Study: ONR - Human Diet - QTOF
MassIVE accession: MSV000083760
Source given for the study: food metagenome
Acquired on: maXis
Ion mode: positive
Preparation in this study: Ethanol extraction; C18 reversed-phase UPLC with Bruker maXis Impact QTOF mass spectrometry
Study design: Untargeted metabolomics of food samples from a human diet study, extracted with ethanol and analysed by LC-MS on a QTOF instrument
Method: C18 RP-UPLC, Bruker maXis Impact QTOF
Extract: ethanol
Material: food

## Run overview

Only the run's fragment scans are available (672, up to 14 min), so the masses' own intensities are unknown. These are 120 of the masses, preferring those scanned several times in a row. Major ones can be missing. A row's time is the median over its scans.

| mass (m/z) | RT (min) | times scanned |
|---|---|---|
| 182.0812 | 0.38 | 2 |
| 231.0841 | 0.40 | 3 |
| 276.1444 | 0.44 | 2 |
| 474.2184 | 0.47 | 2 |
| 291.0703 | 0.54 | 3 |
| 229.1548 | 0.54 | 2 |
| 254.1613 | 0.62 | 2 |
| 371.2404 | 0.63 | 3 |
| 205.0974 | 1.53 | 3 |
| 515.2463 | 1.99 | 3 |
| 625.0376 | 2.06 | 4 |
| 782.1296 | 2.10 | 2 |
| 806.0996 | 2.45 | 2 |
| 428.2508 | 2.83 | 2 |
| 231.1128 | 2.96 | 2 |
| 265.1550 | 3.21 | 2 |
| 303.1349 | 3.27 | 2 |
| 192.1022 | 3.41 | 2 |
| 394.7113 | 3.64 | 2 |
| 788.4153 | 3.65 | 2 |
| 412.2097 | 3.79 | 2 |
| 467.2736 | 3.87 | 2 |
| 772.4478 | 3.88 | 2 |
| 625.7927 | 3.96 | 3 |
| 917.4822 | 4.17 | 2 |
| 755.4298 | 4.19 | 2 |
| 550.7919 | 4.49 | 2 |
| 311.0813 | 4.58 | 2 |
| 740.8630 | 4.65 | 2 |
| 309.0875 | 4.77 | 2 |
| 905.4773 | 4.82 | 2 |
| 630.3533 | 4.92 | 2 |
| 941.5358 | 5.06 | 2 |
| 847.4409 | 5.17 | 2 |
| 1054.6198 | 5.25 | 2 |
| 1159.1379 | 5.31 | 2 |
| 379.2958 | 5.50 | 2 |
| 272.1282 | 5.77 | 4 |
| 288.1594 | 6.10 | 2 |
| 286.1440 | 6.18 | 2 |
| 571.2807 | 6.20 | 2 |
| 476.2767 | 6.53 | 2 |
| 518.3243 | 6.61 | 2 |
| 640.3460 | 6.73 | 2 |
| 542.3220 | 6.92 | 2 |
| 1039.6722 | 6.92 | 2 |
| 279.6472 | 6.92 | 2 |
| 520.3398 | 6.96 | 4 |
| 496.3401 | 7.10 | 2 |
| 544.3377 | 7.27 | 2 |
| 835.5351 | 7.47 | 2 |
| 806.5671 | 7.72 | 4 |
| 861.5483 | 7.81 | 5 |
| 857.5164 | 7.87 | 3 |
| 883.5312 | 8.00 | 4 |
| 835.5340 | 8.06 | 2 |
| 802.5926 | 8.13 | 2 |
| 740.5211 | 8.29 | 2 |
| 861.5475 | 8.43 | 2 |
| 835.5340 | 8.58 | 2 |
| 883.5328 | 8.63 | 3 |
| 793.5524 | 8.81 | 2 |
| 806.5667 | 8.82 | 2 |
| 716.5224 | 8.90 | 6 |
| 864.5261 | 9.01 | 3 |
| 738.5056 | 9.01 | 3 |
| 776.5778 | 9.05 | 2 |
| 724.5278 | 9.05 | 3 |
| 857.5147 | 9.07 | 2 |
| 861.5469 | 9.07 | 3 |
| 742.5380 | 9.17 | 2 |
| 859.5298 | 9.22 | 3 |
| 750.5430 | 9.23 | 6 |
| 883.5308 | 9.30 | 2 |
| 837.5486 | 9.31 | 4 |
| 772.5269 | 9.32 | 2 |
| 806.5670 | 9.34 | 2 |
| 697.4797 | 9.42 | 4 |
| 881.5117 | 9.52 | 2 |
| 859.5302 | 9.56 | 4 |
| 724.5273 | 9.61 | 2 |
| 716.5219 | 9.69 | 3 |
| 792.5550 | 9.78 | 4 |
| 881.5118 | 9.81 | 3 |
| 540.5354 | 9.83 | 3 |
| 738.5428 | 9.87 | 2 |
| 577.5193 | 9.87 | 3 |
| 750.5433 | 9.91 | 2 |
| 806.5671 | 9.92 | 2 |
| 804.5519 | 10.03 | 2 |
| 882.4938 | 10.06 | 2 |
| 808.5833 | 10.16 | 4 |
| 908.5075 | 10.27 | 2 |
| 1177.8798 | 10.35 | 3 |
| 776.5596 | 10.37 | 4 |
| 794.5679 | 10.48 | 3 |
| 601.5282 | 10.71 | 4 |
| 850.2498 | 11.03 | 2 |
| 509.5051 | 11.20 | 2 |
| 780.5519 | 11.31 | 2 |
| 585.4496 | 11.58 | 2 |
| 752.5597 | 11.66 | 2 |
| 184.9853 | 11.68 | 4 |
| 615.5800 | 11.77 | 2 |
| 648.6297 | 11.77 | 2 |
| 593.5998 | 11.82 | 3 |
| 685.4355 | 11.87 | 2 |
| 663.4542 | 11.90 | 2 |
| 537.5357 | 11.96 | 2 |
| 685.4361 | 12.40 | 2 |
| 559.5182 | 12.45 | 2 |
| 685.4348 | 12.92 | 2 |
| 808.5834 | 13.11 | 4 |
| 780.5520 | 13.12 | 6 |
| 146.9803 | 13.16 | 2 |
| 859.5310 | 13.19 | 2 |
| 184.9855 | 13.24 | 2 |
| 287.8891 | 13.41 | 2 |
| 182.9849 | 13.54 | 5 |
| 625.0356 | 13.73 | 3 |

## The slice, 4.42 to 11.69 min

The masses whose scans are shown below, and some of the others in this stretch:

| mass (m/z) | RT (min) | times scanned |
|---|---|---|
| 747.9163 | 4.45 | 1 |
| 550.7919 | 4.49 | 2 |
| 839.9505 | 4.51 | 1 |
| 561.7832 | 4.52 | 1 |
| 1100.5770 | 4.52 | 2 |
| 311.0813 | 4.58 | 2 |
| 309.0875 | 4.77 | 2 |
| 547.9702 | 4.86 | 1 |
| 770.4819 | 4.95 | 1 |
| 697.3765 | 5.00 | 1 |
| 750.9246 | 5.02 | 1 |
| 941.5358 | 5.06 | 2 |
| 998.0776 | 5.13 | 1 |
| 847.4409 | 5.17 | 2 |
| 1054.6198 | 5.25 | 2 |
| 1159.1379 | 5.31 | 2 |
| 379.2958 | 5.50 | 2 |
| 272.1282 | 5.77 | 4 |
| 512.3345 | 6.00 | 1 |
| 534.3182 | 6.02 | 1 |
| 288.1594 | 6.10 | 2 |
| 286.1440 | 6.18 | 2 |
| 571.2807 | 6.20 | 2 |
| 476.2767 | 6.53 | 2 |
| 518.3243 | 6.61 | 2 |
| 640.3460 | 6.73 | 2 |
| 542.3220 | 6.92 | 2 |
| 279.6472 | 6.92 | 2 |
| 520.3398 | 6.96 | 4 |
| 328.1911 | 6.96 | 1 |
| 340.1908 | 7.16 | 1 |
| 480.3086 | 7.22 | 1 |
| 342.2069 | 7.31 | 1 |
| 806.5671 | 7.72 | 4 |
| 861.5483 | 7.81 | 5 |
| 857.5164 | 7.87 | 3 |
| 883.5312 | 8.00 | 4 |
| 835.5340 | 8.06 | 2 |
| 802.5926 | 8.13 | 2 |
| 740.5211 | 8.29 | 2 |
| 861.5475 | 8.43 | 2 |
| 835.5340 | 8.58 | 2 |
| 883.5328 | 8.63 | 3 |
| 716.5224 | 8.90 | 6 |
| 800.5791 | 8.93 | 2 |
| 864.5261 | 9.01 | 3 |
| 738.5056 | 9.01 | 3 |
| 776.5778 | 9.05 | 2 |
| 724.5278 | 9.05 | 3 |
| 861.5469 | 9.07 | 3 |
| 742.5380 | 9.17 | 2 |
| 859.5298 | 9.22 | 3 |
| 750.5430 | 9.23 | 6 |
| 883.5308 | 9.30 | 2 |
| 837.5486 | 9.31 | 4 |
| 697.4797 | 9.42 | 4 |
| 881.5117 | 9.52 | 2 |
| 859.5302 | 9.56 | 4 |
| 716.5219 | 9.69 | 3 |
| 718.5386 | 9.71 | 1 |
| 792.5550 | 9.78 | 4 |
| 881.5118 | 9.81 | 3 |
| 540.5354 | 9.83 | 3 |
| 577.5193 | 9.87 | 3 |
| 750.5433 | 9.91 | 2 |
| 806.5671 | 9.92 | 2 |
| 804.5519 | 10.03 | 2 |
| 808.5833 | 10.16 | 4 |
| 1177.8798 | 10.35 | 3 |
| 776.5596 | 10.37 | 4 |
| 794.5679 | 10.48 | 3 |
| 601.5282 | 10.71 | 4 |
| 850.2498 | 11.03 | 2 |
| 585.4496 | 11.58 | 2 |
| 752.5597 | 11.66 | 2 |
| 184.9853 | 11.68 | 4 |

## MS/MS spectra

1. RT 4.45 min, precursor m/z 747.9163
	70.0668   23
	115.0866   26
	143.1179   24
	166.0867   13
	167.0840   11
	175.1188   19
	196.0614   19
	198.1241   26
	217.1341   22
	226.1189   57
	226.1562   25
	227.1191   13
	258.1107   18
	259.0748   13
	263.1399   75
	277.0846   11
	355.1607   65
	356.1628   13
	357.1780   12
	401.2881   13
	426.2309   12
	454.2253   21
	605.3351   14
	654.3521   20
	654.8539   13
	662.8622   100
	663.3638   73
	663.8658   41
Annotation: Small ions: 166.0867 C9H12NO2+, 143.1179 C7H15N2O+, 115.0866 C5H11N2O+. Formula: undetermined. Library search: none.

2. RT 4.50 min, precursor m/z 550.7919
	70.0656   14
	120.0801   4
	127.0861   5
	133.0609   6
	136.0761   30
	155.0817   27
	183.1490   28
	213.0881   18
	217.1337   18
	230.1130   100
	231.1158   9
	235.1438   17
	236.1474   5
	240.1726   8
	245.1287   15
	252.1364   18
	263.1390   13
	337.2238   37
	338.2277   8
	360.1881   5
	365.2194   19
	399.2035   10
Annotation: Small ions: 155.0817 C7H11N2O2+, 136.0761 C8H10NO+, 70.0656 C4H8N+. Formula: undetermined. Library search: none.

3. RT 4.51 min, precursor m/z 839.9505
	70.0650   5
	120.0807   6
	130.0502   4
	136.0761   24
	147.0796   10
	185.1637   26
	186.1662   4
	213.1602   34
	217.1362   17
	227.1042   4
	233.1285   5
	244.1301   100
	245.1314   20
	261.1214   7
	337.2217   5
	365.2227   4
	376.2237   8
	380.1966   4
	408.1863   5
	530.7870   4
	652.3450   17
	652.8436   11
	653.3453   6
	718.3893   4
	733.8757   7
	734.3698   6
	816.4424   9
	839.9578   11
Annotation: Small ions: 136.0761 C8H10NO+, 120.0807 C8H10N+. Formula: undetermined. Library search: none.

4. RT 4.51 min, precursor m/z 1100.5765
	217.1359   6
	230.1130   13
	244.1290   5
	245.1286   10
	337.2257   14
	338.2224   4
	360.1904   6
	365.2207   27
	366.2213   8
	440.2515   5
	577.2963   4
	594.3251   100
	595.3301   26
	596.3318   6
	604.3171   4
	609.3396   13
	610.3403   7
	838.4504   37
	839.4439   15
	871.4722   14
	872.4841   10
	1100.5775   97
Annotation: The ion is C55H78N11O13+. Confidence 0.98.
Annotated peaks:
  230.1130 C9H16N3O4+
  244.1290 C10H18N3O4+
  245.1286 C14H17N2O2+
  338.2224 C21H28N3O+
  360.1904 C15H22N9O2+
  365.2207 C19H25N8+
  1100.5775 precursor

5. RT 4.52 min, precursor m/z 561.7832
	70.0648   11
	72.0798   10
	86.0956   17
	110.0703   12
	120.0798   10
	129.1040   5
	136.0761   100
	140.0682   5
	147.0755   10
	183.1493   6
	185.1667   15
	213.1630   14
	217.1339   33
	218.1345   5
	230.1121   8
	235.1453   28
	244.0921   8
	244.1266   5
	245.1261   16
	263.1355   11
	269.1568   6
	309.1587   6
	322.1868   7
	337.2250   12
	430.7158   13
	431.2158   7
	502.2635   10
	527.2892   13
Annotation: Small ions: 136.0761 C8H10NO+, 70.0648 C4H8N+. Formula: undetermined. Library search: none.

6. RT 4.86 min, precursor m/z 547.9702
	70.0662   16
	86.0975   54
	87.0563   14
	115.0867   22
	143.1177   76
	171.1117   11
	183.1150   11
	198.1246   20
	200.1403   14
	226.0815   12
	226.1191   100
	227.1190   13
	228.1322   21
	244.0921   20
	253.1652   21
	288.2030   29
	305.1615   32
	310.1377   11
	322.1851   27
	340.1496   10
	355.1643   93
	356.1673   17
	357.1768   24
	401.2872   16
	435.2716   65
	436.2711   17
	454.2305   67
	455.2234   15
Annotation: Small ions: 143.1177 C7H15N2O+, 115.0867 C5H11N2O+. Formula: undetermined. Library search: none.

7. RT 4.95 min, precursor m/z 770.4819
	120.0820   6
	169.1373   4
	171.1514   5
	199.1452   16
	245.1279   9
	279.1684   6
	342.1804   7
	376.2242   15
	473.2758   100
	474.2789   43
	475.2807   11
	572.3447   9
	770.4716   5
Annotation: C40H64N7O8+; most likely C40H63N7O8 as [M+H]+. No structure assigned. Confidence 0.95.
Annotated peaks:
  199.1452 C10H19N2O2+
  473.2758 C25H37N4O5+
  572.3447 C30H46N5O6+
Candidates for C40H63N7O8 [M+H]+, with the chance of each:
  CC(C)CC(NC(=O)C(Cc1ccccc1)NC(=O)C1CCCN1C(=O)C1CCCN1C(=O)C(NC(=O)C(NC(=O)C(N)C(C)C)C(C)C)C(C)C)C(=O)O (in silico): 0.15
  not listed: 0.85

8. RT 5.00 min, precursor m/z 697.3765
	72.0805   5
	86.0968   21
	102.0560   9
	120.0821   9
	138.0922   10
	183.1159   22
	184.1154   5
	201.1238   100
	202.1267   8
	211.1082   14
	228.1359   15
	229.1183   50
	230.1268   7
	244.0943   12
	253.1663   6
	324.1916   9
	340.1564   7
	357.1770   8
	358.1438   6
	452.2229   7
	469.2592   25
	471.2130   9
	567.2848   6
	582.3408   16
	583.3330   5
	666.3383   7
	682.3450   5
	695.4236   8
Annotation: Small ions: 86.0968 C5H12N+, 72.0805 C4H10N+. Formula: undetermined. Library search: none.

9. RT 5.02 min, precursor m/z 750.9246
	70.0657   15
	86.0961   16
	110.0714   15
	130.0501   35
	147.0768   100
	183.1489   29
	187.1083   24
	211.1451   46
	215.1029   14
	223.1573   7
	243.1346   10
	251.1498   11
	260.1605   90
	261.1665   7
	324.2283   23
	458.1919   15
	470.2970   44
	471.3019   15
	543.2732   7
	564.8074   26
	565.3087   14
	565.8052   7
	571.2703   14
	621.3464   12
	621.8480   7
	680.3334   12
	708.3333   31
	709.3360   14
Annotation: Small ions: 147.0768 C5H11N2O3+, 130.0501 C5H8NO3+, 110.0714 C5H8N3+, 86.0961 C5H12N+, 70.0657 C4H8N+. Formula: undetermined. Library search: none.

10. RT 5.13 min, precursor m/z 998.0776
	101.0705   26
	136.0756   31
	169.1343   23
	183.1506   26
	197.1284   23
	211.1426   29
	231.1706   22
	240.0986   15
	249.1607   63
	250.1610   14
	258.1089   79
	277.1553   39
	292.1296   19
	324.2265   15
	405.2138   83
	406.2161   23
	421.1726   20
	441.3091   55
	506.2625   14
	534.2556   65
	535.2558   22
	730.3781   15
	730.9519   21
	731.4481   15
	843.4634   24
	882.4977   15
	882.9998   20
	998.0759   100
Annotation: Small ions: 169.1343 C9H17N2O+, 136.0756 C8H10NO+. Formula: undetermined. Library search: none.

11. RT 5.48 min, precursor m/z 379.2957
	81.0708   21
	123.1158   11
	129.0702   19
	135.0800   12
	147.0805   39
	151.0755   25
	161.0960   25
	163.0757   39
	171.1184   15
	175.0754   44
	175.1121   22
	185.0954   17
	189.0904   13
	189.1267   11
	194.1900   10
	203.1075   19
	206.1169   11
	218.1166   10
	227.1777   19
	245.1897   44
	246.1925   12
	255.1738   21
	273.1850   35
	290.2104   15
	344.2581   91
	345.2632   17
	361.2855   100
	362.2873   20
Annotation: C22H39N2O3+; most likely C22H38N2O3 as [M+H]+. No structure assigned. Confidence 0.77.
Annotated peaks:
  81.0708 C6H9+
  129.0702 C10H9+
  135.0800 C9H11O+
  147.0805 C10H11O+
  151.0755 C9H11O2+
  161.0960 C11H13O+
  163.0757 C10H11O2+
  175.0754 C11H11O2+
  175.1121 C12H15O+
  189.0904 C12H13O2+
  189.1267 C13H17O+
  194.1900 C13H24N+
  203.1075 C13H15O2+
  245.1897 C17H25O+
  344.2581 C22H34NO2+ (H2O + NH3 lost)
  361.2855 C22H37N2O2+ (H2O lost)

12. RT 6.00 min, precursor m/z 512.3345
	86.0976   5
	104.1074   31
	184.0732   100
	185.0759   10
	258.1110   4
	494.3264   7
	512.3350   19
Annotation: A weak lead: LPC 16:0;O, C24H50NO8P, [M+H]+. Confidence 0.98.
Annotated peaks:
  104.1074 C5H14NO+
  184.0732 C5H15NO4P+
  258.1110 C8H21NO6P+
  512.3350 precursor

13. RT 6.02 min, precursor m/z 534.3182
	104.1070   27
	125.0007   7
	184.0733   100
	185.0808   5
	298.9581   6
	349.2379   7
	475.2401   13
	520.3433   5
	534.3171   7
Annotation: Elutes with scan 12, and the two masses fit one molecule, C24H50NO8P, as [M+H]+ there and [M+Na]+ here. So this ion is probably C24H50NNaO8P+.
Annotated peaks:
  104.1070 C5H14NO+
  185.0808 C9H13O4+
  349.2379 C21H33O4+
  534.3171 precursor

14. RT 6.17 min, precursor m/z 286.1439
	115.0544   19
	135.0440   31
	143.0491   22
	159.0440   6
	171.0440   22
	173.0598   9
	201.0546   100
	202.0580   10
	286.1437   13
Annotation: Piperine, C17H19NO3, [M+H]+, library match (level 2). SMILES O=C(C=CC=Cc1ccc2c(c1)OCO2)N1CCCCC1.
Annotated peaks:
  115.0544 C9H7+
  135.0440 C8H7O2+
  143.0491 C10H7O+
  159.0440 C10H7O2+
  171.0440 C11H7O2+
  173.0598 C11H9O2+ (*C=CC=Cc1ccc2c(c1)OCO2)
  201.0546 C12H9O3+ (*C(=O)C=CC=Cc1ccc2c(c1)OCO2)
  286.1437 precursor

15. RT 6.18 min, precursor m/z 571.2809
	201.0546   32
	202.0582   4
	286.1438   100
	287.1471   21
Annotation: Comes out with scan 14, and together they fit one molecule, C17H19NO3, as [M+H]+ there and [2M+H]+ here. So this ion is probably C34H39N2O6+.
Annotated peaks:
  201.0546 C12H9O3+
  286.1438 C17H20NO3+

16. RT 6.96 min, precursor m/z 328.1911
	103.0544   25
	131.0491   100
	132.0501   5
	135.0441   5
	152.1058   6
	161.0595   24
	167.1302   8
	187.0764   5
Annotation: The ion is C20H26NO3+. Confidence 1.00.
Annotated peaks:
  103.0544 C8H7+
  131.0491 C9H7O+
  135.0441 C8H7O2+
  161.0595 C10H9O2+
  187.0764 C12H11O2+

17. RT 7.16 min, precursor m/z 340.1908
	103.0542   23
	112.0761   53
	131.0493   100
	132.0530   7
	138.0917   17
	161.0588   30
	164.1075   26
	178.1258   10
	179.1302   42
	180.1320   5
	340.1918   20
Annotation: The ion is C21H26NO3+. Confidence 0.99.
Annotated peaks:
  103.0542 C8H7+
  112.0761 C6H10NO+
  131.0493 C9H7O+
  138.0917 C8H12NO+
  164.1075 C10H14NO+
  179.1302 C11H17NO+•
  340.1918 precursor

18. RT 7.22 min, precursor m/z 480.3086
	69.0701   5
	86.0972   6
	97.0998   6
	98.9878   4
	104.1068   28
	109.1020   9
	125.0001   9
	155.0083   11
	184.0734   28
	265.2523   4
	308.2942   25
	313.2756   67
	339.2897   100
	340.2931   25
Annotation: The ion is C23H47NO7P+. Confidence 1.00.
Annotated peaks:
  69.0701 C5H9+
  86.0972 C5H12N+
  104.1068 C5H14NO+
  109.1020 C8H13+
  125.0001 C2H6O4P+
  184.0734 C5H15NO4P+
  265.2523 C18H33O+
  339.2897 C21H39O3+

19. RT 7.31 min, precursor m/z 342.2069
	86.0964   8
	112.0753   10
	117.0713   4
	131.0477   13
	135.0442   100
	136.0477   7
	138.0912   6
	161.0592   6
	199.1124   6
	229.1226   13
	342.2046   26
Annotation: [M+H]+, C21H27NO3, O=C(C=CCCCCC=Cc1ccc2c(c1)OCO2)N1CCCCC1, Pipernonaline [level 2].
Annotated peaks:
  86.0964 C5H12N+ (*N1CCCCC1)
  112.0753 C6H10NO+ (*C(=O)N1CCCCC1)
  135.0442 C8H7O2+
  138.0912 C8H12NO+ (*C=CC(=O)N1CCCCC1)
  161.0592 C10H9O2+ (*CC=Cc1ccc2c(c1)OCO2)
  199.1124 C14H15O+
  229.1226 C15H17O2+ (*C=CCCCCC=Cc1ccc2c(c1)OCO2)
  342.2046 precursor

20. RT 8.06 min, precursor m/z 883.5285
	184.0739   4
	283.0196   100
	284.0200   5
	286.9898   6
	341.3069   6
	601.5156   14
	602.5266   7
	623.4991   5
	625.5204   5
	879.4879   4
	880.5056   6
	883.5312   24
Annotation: C45H81NaO13P+; most likely C45H81O13P as [M+Na]+. No structure assigned. Confidence 0.92. Class: Glycerophospholipids.
Annotated peaks:
  283.0196 C6H13NaO9P+
  625.5204 C41H69O4+
  883.5312 precursor

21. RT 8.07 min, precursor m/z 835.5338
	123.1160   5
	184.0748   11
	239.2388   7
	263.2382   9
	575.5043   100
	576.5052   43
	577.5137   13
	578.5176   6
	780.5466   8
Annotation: C43H80O13P+; most likely C43H79O13P as [M+H]+. No structure assigned. Confidence 0.93.
Annotated peaks:
  263.2382 C18H31O+
  575.5043 C37H67O4+

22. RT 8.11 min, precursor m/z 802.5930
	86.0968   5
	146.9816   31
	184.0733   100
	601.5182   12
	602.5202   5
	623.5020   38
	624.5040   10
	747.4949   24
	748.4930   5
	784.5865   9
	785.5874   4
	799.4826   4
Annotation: C44H85NO9P+; most likely C44H84NO9P as [M+H]+. No structure assigned. Confidence 0.87.
Annotated peaks:
  86.0968 C5H12N+
  184.0733 C5H15NO4P+
  601.5182 C39H69O4+
  623.5020 C34H72O7P+
  784.5865 C44H83NO8P+ (H2O lost)

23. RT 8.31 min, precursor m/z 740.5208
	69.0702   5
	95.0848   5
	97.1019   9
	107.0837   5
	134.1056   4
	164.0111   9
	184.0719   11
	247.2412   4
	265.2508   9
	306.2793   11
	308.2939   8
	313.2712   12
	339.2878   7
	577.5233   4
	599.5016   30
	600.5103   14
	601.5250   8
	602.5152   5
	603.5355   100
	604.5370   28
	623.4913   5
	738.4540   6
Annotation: The ion is C39H76NNaO8P+. Confidence 0.96. Class: Glycerophospholipids. Another ion of the same compound would help confirm this.
Annotated peaks:
  69.0702 C5H9+
  95.0848 C7H11+
  97.1019 C7H13+
  265.2508 C16H34NaO+
  306.2793 C20H36NO+
  339.2878 C19H40NaO3+
  599.5016 C37H68NaO4+
  600.5103 C33H72NNaO4P+
  602.5152 C38H68NO4+

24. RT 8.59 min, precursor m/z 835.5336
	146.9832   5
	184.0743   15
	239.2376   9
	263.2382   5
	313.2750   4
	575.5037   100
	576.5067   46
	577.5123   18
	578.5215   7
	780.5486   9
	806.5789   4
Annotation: C43H80O13P+; most likely C43H79O13P as [M+H]+. No structure assigned. Confidence 0.92.
Annotated peaks:
  239.2376 C16H31O+
  263.2382 C18H31O+
  313.2750 C19H37O3+
  575.5037 C37H67O4+

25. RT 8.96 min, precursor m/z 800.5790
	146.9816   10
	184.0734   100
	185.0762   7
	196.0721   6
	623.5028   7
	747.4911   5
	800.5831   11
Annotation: [M+H]+ of PC 36:3;O, C44H82NO9P. Confidence 0.93.
Annotated peaks:
  184.0734 C5H15NO4P+
  800.5831 precursor

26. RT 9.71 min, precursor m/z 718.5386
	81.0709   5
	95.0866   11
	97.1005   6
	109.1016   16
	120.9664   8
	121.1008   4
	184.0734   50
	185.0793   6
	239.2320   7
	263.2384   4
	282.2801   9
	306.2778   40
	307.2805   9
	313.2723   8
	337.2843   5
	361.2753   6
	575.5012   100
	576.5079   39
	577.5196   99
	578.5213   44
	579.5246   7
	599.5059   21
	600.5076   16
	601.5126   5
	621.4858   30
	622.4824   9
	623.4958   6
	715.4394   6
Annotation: The ion is C39H77NO8P+.

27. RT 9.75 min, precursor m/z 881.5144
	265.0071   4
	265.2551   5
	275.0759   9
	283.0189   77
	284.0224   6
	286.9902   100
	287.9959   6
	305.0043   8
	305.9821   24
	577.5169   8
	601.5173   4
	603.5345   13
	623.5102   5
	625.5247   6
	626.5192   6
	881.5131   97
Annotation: A weak lead: PI 36:4, C45H79O13P, [M+Na]+. Another ion of the same compound would help confirm this. Confidence 0.53.
Annotated peaks:
  275.0759 C11H15O8+
  283.0189 C6H13NaO9P+
  305.0043 C8H11NaO9P+
  577.5169 C35H70NaO4+
  601.5173 C37H70NaO4+
  623.5102 C34H71O9+
  881.5131 precursor

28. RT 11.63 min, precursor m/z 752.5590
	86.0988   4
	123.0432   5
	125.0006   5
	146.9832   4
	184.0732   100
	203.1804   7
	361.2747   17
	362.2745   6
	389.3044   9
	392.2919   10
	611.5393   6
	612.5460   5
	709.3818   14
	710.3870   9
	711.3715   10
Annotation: The ion is C43H79NO7P+. This scan alone may not settle the call. Confidence 0.95.
Annotated peaks:
  125.0006 C2H6O4P+
  184.0732 C5H15NO4P+
  203.1804 C15H23+
  361.2747 C23H37O3+
  389.3044 C25H41O3+
  392.2919 C20H43NO4P+
  611.5393 C41H71O3+

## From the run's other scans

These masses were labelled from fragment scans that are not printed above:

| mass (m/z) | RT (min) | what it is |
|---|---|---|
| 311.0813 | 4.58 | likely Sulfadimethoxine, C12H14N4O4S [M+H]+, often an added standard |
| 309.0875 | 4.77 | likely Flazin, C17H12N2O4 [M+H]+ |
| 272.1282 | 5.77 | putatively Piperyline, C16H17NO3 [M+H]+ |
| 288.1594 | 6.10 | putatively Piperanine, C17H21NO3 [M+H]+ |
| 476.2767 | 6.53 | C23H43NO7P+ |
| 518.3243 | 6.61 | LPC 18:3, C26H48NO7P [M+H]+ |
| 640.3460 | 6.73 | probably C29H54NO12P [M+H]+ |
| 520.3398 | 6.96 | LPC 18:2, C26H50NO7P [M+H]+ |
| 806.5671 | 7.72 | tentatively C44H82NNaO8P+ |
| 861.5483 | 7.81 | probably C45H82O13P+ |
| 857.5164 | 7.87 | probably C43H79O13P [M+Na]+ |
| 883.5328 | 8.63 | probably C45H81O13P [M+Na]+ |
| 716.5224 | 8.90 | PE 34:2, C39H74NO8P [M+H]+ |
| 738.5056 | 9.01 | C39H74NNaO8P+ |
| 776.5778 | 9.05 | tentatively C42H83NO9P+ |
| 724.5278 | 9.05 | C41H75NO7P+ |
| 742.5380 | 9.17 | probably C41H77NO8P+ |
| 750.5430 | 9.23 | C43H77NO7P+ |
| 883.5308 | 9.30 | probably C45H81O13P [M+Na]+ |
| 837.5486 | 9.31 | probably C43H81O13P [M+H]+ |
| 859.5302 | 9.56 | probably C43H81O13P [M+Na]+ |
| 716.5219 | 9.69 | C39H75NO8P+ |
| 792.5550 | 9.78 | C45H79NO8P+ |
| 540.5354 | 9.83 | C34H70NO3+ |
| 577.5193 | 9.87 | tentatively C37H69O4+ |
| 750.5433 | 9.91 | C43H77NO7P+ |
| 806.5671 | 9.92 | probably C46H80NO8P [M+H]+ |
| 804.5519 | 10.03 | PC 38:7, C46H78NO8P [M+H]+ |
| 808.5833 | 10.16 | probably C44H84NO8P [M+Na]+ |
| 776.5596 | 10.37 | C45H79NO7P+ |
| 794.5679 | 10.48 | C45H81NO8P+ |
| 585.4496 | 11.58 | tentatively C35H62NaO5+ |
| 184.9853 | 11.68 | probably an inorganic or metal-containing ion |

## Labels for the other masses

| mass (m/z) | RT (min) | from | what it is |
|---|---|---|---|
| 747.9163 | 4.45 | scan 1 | no label |
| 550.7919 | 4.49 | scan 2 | no label |
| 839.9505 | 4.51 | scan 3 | no label |
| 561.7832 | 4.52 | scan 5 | no label |
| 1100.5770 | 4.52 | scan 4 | C55H78N11O13+ |
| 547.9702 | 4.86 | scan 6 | no label |
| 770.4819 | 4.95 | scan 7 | probably C40H63N7O8 [M+H]+ |
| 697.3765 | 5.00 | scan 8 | no label |
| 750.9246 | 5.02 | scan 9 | no label |
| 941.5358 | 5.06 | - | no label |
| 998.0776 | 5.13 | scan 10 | no label |
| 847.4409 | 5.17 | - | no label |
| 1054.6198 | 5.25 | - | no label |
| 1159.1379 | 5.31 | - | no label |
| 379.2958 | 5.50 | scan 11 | probably C22H38N2O3 [M+H]+ |
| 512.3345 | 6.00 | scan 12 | tentatively LPC 16:0;O, C24H50NO8P [M+H]+ |
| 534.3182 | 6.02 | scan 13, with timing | probably [M+Na]+ of the molecule that gives 512.3345 (tentatively LPC 16:0;O) |
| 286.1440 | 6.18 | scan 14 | putatively Piperine, C17H19NO3 [M+H]+ |
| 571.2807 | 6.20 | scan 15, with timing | probably [2M+H]+ of the molecule that gives 286.1440 (putatively Piperine) |
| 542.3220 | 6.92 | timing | probably [M+Na]+ of the molecule that gives 520.3398 (LPC 18:2) |
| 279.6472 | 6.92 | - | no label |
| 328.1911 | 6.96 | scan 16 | C20H26NO3+ |
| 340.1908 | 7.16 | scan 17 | C21H26NO3+ |
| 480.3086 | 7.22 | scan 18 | C23H47NO7P+ |
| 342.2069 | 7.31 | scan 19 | putatively Pipernonaline, C21H27NO3 [M+H]+ |
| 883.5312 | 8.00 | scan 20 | probably C45H81O13P [M+Na]+ |
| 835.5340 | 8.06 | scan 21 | probably C43H79O13P [M+H]+ |
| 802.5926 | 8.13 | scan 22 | probably C44H84NO9P [M+H]+ |
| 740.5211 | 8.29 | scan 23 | probably C39H76NNaO8P+ |
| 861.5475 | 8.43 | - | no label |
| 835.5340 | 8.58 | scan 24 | probably C43H79O13P [M+H]+ |
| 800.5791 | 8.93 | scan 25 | PC 36:3;O, C44H82NO9P [M+H]+ |
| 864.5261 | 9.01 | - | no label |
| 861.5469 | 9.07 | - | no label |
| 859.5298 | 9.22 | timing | probably [M+Na]+ of the molecule that gives 837.5486 (C43H81O13P) |
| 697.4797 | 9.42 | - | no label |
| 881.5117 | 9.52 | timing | probably [M+2Na-H]+ of the molecule that gives 859.5302 (C43H81O13P) |
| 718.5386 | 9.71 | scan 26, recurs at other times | probably C39H77NO8P+ (perhaps background, or a peak's tail) |
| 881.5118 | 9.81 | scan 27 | tentatively PI 36:4, C45H79O13P [M+Na]+ |
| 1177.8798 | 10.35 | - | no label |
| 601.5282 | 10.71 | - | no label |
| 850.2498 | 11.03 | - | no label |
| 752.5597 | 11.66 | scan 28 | probably C43H79NO7P+ |

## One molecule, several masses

- At 6.00 min, 2 masses probably come from one molecule, tentatively LPC 16:0;O (C24H50NO8P): 512.3345 [M+H]+ and 534.3182 [M+Na]+.
- At 6.18 min, 2 masses probably come from one molecule, putatively Piperine (C17H19NO3): 286.1440 [M+H]+ and 571.2807 [2M+H]+.
- At 6.96 min, 2 masses probably come from one molecule, LPC 18:2 (C26H50NO7P): 520.3398 [M+H]+ and 542.3220 [M+Na]+.
- At 9.31 min, 2 masses probably come from one molecule, C43H81O13P: 837.5486 [M+H]+ and 859.5298 [M+Na]+.
- At 9.56 min, 2 masses probably come from one molecule, C43H81O13P: 859.5302 [M+Na]+ and 881.5117 [M+2Na-H]+.